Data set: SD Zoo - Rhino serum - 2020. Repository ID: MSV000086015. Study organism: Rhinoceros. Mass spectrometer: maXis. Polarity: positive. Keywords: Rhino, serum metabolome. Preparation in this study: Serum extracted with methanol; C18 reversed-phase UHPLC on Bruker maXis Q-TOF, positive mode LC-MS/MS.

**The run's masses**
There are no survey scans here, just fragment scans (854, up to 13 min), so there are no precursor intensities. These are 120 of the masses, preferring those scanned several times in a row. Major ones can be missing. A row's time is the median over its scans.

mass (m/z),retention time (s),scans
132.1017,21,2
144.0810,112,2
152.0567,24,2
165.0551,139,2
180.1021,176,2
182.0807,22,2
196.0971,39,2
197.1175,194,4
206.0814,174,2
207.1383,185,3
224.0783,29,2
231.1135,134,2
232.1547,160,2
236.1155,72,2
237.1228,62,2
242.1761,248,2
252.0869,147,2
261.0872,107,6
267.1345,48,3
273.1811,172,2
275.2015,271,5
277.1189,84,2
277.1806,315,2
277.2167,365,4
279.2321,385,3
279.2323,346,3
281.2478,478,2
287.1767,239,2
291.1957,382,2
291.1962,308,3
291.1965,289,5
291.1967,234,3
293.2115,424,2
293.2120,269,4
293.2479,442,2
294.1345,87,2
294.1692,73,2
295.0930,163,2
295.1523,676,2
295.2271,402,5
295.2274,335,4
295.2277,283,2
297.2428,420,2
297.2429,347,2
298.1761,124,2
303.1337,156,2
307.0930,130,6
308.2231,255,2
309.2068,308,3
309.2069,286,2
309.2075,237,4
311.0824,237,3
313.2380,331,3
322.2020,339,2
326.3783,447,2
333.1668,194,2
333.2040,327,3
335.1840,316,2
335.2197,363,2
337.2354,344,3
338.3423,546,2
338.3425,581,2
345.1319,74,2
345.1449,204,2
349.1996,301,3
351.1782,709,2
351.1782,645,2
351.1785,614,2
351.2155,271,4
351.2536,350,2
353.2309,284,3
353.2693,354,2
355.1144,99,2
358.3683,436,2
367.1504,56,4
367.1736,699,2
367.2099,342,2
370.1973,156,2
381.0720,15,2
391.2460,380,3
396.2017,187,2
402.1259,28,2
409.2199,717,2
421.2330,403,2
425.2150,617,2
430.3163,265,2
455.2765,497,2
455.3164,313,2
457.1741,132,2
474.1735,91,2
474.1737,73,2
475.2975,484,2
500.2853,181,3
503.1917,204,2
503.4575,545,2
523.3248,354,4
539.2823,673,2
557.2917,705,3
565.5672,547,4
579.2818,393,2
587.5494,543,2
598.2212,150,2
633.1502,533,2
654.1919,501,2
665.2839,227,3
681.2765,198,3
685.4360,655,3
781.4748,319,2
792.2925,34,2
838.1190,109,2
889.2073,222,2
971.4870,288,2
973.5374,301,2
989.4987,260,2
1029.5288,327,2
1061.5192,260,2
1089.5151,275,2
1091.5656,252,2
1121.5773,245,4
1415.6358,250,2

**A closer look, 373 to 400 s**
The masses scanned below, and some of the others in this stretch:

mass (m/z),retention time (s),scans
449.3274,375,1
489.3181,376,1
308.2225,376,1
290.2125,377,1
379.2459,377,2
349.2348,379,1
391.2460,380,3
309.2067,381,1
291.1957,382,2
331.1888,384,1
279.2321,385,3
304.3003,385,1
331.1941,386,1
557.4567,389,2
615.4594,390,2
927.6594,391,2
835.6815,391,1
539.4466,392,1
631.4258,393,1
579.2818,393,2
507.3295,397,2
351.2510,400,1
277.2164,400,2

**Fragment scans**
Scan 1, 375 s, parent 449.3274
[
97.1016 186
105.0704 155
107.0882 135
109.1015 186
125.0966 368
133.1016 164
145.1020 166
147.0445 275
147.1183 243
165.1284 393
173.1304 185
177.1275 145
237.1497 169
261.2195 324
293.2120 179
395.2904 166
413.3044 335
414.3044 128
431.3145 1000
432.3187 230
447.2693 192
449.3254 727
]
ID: Composition C27H45O5+; not identified further. This scan alone may not settle the call. (p = 0.90).
Annotated peaks:
449.3254: precursor
431.3145: C27H43O4+ (loss of H2O)
413.3044: C27H41O3+ (loss of 2 H2O)
293.2120: C18H29O3+ (loss of C9H16O2)
237.1497: C14H21O3+
177.1275: C12H17O+
165.1284: C11H17O+
147.1183: C11H15+
147.0445: C9H7O2+
145.1020: C11H13+
133.1016: C10H13+
125.0966: C8H13O+
109.1015: C8H13+
105.0704: C8H9+
97.1016: C7H13+

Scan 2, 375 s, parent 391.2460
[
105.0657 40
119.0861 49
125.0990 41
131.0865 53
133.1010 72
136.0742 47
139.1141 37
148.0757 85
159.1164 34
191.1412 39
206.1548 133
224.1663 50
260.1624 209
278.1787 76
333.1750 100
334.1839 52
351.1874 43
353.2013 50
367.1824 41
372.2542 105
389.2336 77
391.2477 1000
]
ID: Best ion formula, uncertain: C21H36NaO5+. This scan alone may not settle the call.

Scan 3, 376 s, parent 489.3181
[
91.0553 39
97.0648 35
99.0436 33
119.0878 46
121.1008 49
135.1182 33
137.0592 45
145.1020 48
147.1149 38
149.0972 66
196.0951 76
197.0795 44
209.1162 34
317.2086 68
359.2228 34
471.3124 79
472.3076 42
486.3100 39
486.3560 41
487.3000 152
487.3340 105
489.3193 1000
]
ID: Low-mass fragments fit 149.0972 C10H13O+, 145.1020 C11H13+, 135.1182 C10H15+, 91.0553 C7H7+. Commonly read as 91.0553 (benzyl or tropylium), though other structures fit.

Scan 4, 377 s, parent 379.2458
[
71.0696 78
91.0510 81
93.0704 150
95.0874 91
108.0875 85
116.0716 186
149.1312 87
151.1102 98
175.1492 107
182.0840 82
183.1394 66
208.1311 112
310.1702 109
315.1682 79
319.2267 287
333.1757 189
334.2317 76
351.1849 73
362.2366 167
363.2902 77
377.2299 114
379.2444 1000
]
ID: Best ion formula, uncertain: C20H36NaO5+.

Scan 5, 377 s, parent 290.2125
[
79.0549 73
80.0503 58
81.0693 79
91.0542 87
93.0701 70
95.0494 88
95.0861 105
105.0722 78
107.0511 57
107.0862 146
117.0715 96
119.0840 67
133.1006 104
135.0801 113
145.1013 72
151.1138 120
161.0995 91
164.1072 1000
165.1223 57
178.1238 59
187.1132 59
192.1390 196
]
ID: C18H28NO2+; most likely C18H27NO2 as [M+H]+. No structure assigned. (p = 0.80).
Annotated peaks:
192.1390: C12H18NO+ (loss of C6H10O)
187.1132: C13H15O+ (loss of C5H13NO)
178.1238: C11H16NO+ (loss of C7H12O)
164.1072: C10H14NO+ (loss of C8H14O)
145.1013: C11H13+ (loss of C7H15NO2)
135.0801: C9H11O+ (loss of C9H17NO)
107.0862: C8H11+ (loss of C10H17NO2)
95.0861: C7H11+ (loss of C11H17NO2)
95.0494: C6H7O+ (loss of C12H21NO)
93.0701: C7H9+ (loss of C11H19NO2)
91.0542: C7H7+ (loss of C11H21NO2)
81.0693: C6H9+
80.0503: C5H6N+
79.0549: C6H7+

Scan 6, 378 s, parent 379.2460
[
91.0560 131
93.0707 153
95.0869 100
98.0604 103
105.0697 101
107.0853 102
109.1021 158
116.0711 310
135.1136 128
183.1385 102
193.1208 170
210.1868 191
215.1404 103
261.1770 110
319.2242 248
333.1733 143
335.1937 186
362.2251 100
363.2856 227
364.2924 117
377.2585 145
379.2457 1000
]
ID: Mass differences fit C2H4O2 to 319.2242. Low-mass fragments fit 116.0711 C5H10NO2+, 109.1021 C8H13+, 107.0853 C8H11+, 105.0697 C8H9+, 95.0869 C7H11+, 93.0707 C7H9+.

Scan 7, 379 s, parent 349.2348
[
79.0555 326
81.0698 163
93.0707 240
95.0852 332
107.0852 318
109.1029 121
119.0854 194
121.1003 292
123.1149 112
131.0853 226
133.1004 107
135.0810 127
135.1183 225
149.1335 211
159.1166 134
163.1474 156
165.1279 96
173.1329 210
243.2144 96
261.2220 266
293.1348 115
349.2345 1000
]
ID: Low-mass fragments fit 149.1335 C11H17+, 135.1183 C10H15+, 119.0854 C9H11+, 93.0707 C7H9+, 81.0698 C6H9+, 79.0555 C6H7+.

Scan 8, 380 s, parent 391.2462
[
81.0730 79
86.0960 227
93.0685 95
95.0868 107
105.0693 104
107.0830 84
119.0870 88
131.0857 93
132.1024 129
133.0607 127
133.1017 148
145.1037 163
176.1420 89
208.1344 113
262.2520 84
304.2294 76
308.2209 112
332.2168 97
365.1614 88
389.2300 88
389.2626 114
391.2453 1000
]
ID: Low-mass fragments fit 133.1017 C10H13+, 131.0857 C10H11+, 119.0870 C9H11+, 95.0868 C7H11+, 86.0960 C5H12N+. Commonly read as 86.0960 (leucine or isoleucine immonium), though other structures fit.

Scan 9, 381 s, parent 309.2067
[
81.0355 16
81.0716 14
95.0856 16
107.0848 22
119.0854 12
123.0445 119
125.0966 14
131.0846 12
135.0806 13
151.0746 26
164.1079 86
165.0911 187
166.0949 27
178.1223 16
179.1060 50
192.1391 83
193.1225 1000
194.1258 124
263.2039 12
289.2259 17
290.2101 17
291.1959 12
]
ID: C18H29O4+; most likely C18H28O4 as [M+H]+. No structure assigned. (p = 0.78).
Annotated peaks:
193.1225: C12H17O2+ (loss of C6H12O2)
165.0911: C10H13O2+ (loss of C8H16O2)
123.0445: C7H7O2+ (loss of C11H22O2)

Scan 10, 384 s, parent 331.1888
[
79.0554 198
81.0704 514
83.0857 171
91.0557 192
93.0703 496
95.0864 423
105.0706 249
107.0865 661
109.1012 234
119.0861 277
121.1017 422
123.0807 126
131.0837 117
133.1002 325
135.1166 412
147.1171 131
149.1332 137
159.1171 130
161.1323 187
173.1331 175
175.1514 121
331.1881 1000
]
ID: Appears at about the same time as scan 9, and the two masses fit one molecule, C18H28O4, as [M+H]+ there and [M+Na]+ here. The ion is then C18H28NaO4+.
Annotated peaks:
331.1881: precursor
173.1331: C13H17+ (loss of C5H11NaO4)
161.1323: C12H17+ (loss of C6H11NaO4)
159.1171: C12H15+ (loss of C6H13NaO4)
149.1332: C11H17+ (loss of C7H11NaO4)
147.1171: C11H15+ (loss of C7H13NaO4)
135.1166: C10H15+ (loss of C8H13NaO4)
123.0807: C8H11O+
121.1017: C9H13+
119.0861: C9H11+
109.1012: C8H13+
107.0865: C8H11+
105.0706: C8H9+
95.0864: C7H11+
93.0703: C7H9+
91.0557: C7H7+
83.0857: C6H11+
81.0704: C6H9+
79.0554: C6H7+

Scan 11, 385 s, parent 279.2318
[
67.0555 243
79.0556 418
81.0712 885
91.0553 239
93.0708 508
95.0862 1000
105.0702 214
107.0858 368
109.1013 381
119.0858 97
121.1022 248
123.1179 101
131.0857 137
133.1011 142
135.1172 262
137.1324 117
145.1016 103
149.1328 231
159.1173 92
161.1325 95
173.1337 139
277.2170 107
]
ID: Tentative: FA 18:3 (C18H30O2, [M+H]+). (fatty acid).
Annotated peaks:
161.1325: C12H17+ (loss of C6H14O2)
149.1328: C11H17+ (loss of C7H14O2)
145.1016: C11H13+
137.1324: C10H17+ (loss of C8H14O2)
135.1172: C10H15+ (loss of C8H16O2)
133.1011: C10H13+ (loss of C8H18O2)
131.0857: C10H11+
123.1179: C9H15+ (loss of C9H16O2)
121.1022: C9H13+ (loss of C9H18O2)
119.0858: C9H11+ (loss of C9H20O2)
109.1013: C8H13+ (loss of C10H18O2)
107.0858: C8H11+ (loss of C10H20O2)
105.0702: C8H9+ (loss of C10H22O2)
95.0862: C7H11+ (loss of C11H20O2)
93.0708: C7H9+ (loss of C11H22O2)
91.0553: C7H7+ (loss of C11H24O2)
81.0712: C6H9+ (loss of C12H22O2)
79.0556: C6H7+
67.0555: C5H7+

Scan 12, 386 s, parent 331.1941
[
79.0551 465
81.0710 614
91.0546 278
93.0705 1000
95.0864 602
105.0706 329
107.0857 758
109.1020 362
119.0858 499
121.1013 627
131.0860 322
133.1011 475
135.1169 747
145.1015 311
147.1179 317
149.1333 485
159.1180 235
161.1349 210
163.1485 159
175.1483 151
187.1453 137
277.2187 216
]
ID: Tentative formulas, best first: C17H31O4S+ 0.35; C20H28ClN2+ 0.11. Low-mass fragments fit 163.1485 C12H19+, 159.1180 C12H15+, 149.1333 C11H17+, 147.1179 C11H15+, 145.1015 C11H13+, 135.1169 C10H15+, 133.1011 C10H13+, 131.0860 C10H11+, 121.1013 C9H13+, 119.0858 C9H11+, 109.1020 C8H13+, 107.0857 C8H11+, 105.0706 C8H9+, 95.0864 C7H11+, 93.0705 C7H9+, 91.0546 C7H7+, 81.0710 C6H9+, 79.0551 C6H7+. Commonly read as 91.0546 (benzyl or tropylium), though other structures fit.

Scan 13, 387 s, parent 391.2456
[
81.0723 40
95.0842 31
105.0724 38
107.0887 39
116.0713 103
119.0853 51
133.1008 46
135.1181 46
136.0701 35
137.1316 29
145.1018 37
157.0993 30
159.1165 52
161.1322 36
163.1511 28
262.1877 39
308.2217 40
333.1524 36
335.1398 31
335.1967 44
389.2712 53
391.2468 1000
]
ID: Best ion formula, uncertain: C21H36NaO5+.

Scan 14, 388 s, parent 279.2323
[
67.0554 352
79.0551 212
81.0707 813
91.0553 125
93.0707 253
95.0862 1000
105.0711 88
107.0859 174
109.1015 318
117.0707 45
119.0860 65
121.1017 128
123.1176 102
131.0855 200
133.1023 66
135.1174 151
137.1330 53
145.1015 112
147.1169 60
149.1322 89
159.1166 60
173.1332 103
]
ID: Composition C18H31O2+; not identified further. (p = 1.00). Likely class: Fatty Acyls.
Annotated peaks:
149.1322: C11H17+ (loss of C7H14O2)
147.1169: C11H15+ (loss of C7H16O2)
145.1015: C11H13+
137.1330: C10H17+ (loss of C8H14O2)
135.1174: C10H15+ (loss of C8H16O2)
133.1023: C10H13+ (loss of C8H18O2)
131.0855: C10H11+
123.1176: C9H15+ (loss of C9H16O2)
121.1017: C9H13+ (loss of C9H18O2)
119.0860: C9H11+ (loss of C9H20O2)
117.0707: C9H9+
109.1015: C8H13+ (loss of C10H18O2)
107.0859: C8H11+ (loss of C10H20O2)
105.0711: C8H9+ (loss of C10H22O2)
95.0862: C7H11+ (loss of C11H20O2)
93.0707: C7H9+ (loss of C11H22O2)
91.0553: C7H7+ (loss of C11H24O2)
81.0707: C6H9+ (loss of C12H22O2)
79.0551: C6H7+
67.0554: C5H7+

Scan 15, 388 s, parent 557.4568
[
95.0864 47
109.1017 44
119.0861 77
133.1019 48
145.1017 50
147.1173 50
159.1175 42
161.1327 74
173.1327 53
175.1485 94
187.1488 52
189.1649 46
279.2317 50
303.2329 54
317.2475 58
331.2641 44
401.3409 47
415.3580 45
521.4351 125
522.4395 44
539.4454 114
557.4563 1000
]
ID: Appears at about the same time as scan 11, and the two masses fit one molecule, C18H30O2, as [M+H]+ there and [2M+H]+ here. So this ion is probably C36H61O4+.
Annotated peaks:
557.4563: precursor
539.4454: C36H59O3+ (loss of H2O)
521.4351: C36H57O2+ (loss of 2 H2O)
415.3580: C28H47O2+ (loss of C8H14O2)
401.3409: C27H45O2+ (loss of C9H16O2)
331.2641: C22H35O2+
317.2475: C21H33O2+
303.2329: C20H31O2+
279.2317: C18H31O2+
189.1649: C14H21+
187.1488: C14H19+
175.1485: C13H19+
173.1327: C13H17+
161.1327: C12H17+
159.1175: C12H15+
147.1173: C11H15+
145.1017: C11H13+
133.1019: C10H13+
119.0861: C9H11+
109.1017: C8H13+
95.0864: C7H11+

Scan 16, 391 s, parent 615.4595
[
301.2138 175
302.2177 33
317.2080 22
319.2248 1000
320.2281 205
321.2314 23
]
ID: Composition C36H64NaO6+; not identified further. (p = 0.96). Likely class: Fatty Acyls.
Annotated peaks:
319.2248: C18H32NaO3+
301.2138: C18H30NaO2+

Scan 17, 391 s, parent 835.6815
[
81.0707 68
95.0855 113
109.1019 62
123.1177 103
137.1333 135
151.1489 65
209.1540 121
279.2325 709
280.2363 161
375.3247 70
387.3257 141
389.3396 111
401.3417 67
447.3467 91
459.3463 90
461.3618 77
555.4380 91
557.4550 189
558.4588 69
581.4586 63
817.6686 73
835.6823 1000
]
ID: Best ion formula, uncertain: C54H91O6+.
Annotated peaks:
835.6823: precursor
817.6686: C54H89O5+ (loss of H2O)
581.4586: C38H61O4+
461.3618: C29H49O4+
459.3463: C29H47O4+
447.3467: C28H47O4+
401.3417: C27H45O2+
387.3257: C26H43O2+
279.2325: C18H31O2+
209.1540: C13H21O2+
151.1489: C11H19+
137.1333: C10H17+
123.1177: C9H15+
109.1019: C8H13+
95.0855: C7H11+
81.0707: C6H9+

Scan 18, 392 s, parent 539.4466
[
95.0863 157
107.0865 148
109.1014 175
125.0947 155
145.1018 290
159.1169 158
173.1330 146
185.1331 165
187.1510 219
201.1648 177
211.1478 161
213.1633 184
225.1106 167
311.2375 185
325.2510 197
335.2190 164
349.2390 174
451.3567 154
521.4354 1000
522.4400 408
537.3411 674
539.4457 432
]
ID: Best ion formula, uncertain: C36H59O3+.

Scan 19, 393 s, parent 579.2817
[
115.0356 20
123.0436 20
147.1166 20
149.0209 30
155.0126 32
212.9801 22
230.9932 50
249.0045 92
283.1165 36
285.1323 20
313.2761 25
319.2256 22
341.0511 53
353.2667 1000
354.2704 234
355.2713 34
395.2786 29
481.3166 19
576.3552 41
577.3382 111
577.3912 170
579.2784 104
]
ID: Likely the lipid SQMG 16:0 (C25H48O11S, [M+Na]+). (p = 0.72).
Annotated peaks:
579.2784: precursor
353.2667: C19H38NaO4+
341.0511: C9H18NaO10S+

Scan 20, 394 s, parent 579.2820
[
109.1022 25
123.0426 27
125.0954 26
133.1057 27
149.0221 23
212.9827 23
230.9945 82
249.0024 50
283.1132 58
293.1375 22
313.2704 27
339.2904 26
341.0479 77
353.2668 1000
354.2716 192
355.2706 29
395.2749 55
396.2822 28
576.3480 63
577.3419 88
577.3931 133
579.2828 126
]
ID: Likely the lipid SQMG 16:0 (C25H48O11S, [M+Na]+). (p = 0.71).
Annotated peaks:
579.2828: precursor
353.2668: C19H38NaO4+

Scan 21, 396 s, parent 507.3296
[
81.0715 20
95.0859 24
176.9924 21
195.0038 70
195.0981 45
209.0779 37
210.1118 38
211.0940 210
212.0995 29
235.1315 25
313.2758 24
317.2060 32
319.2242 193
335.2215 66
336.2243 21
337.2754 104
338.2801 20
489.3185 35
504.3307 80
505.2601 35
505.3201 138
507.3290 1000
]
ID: Best ion formula, uncertain: C27H48NaO7+. (p = 0.53).
Annotated peaks:
507.3290: precursor
489.3185: C27H46NaO6+ (loss of H2O)
337.2754: C21H37O3+ (loss of C6H11NaO4)
319.2242: C18H32NaO3+ (loss of C9H16O4)
313.2758: C19H37O3+ (loss of C8H11NaO4)
235.1315: C12H20NaO3+
211.0940: C9H16NaO4+
95.0859: C7H11+

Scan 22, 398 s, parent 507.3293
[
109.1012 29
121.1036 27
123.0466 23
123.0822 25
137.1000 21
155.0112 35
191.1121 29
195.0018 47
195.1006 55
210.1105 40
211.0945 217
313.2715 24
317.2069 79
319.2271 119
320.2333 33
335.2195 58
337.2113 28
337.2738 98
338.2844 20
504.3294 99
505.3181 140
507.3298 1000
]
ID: Low-mass fragments fit 109.1012 C8H13+.

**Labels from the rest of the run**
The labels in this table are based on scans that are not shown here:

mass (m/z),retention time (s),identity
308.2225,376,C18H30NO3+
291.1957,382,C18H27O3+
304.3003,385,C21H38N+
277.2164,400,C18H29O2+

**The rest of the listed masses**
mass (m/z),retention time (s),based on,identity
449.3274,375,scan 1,probably C27H45O5+
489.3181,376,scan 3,unknown
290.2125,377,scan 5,probably C18H27NO2 [M+H]+
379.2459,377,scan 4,tentatively C20H36NaO5+
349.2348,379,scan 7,unknown
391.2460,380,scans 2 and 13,tentatively C21H36NaO5+
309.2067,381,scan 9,probably C18H28O4 [M+H]+
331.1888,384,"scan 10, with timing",probably [M+Na]+ of the molecule that gives 309.2067 (C18H28O4)
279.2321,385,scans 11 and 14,"tentatively FA 18:3 or an isomer, C18H30O2 [M+H]+"
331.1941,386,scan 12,unknown
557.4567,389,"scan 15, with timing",probably [2M+H]+ of the molecule that gives 279.2321 (tentatively FA 18:3 or an isomer)
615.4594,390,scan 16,C36H64NaO6+
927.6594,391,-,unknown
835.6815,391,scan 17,tentatively C54H91O6+
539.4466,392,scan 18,tentatively C36H59O3+
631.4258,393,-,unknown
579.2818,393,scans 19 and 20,"likely SQMG 16:0, C25H48O11S [M+Na]+"
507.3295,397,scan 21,tentatively C27H48NaO7+
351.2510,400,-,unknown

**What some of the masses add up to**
- At 381 s, 2 masses probably come from one molecule, C18H28O4: 309.2067 [M+H]+ and 331.1888 [M+Na]+.
- At 385 s, 2 masses probably come from one molecule, tentatively FA 18:3 or an isomer (C18H30O2): 279.2321 [M+H]+ and 557.4567 [2M+H]+.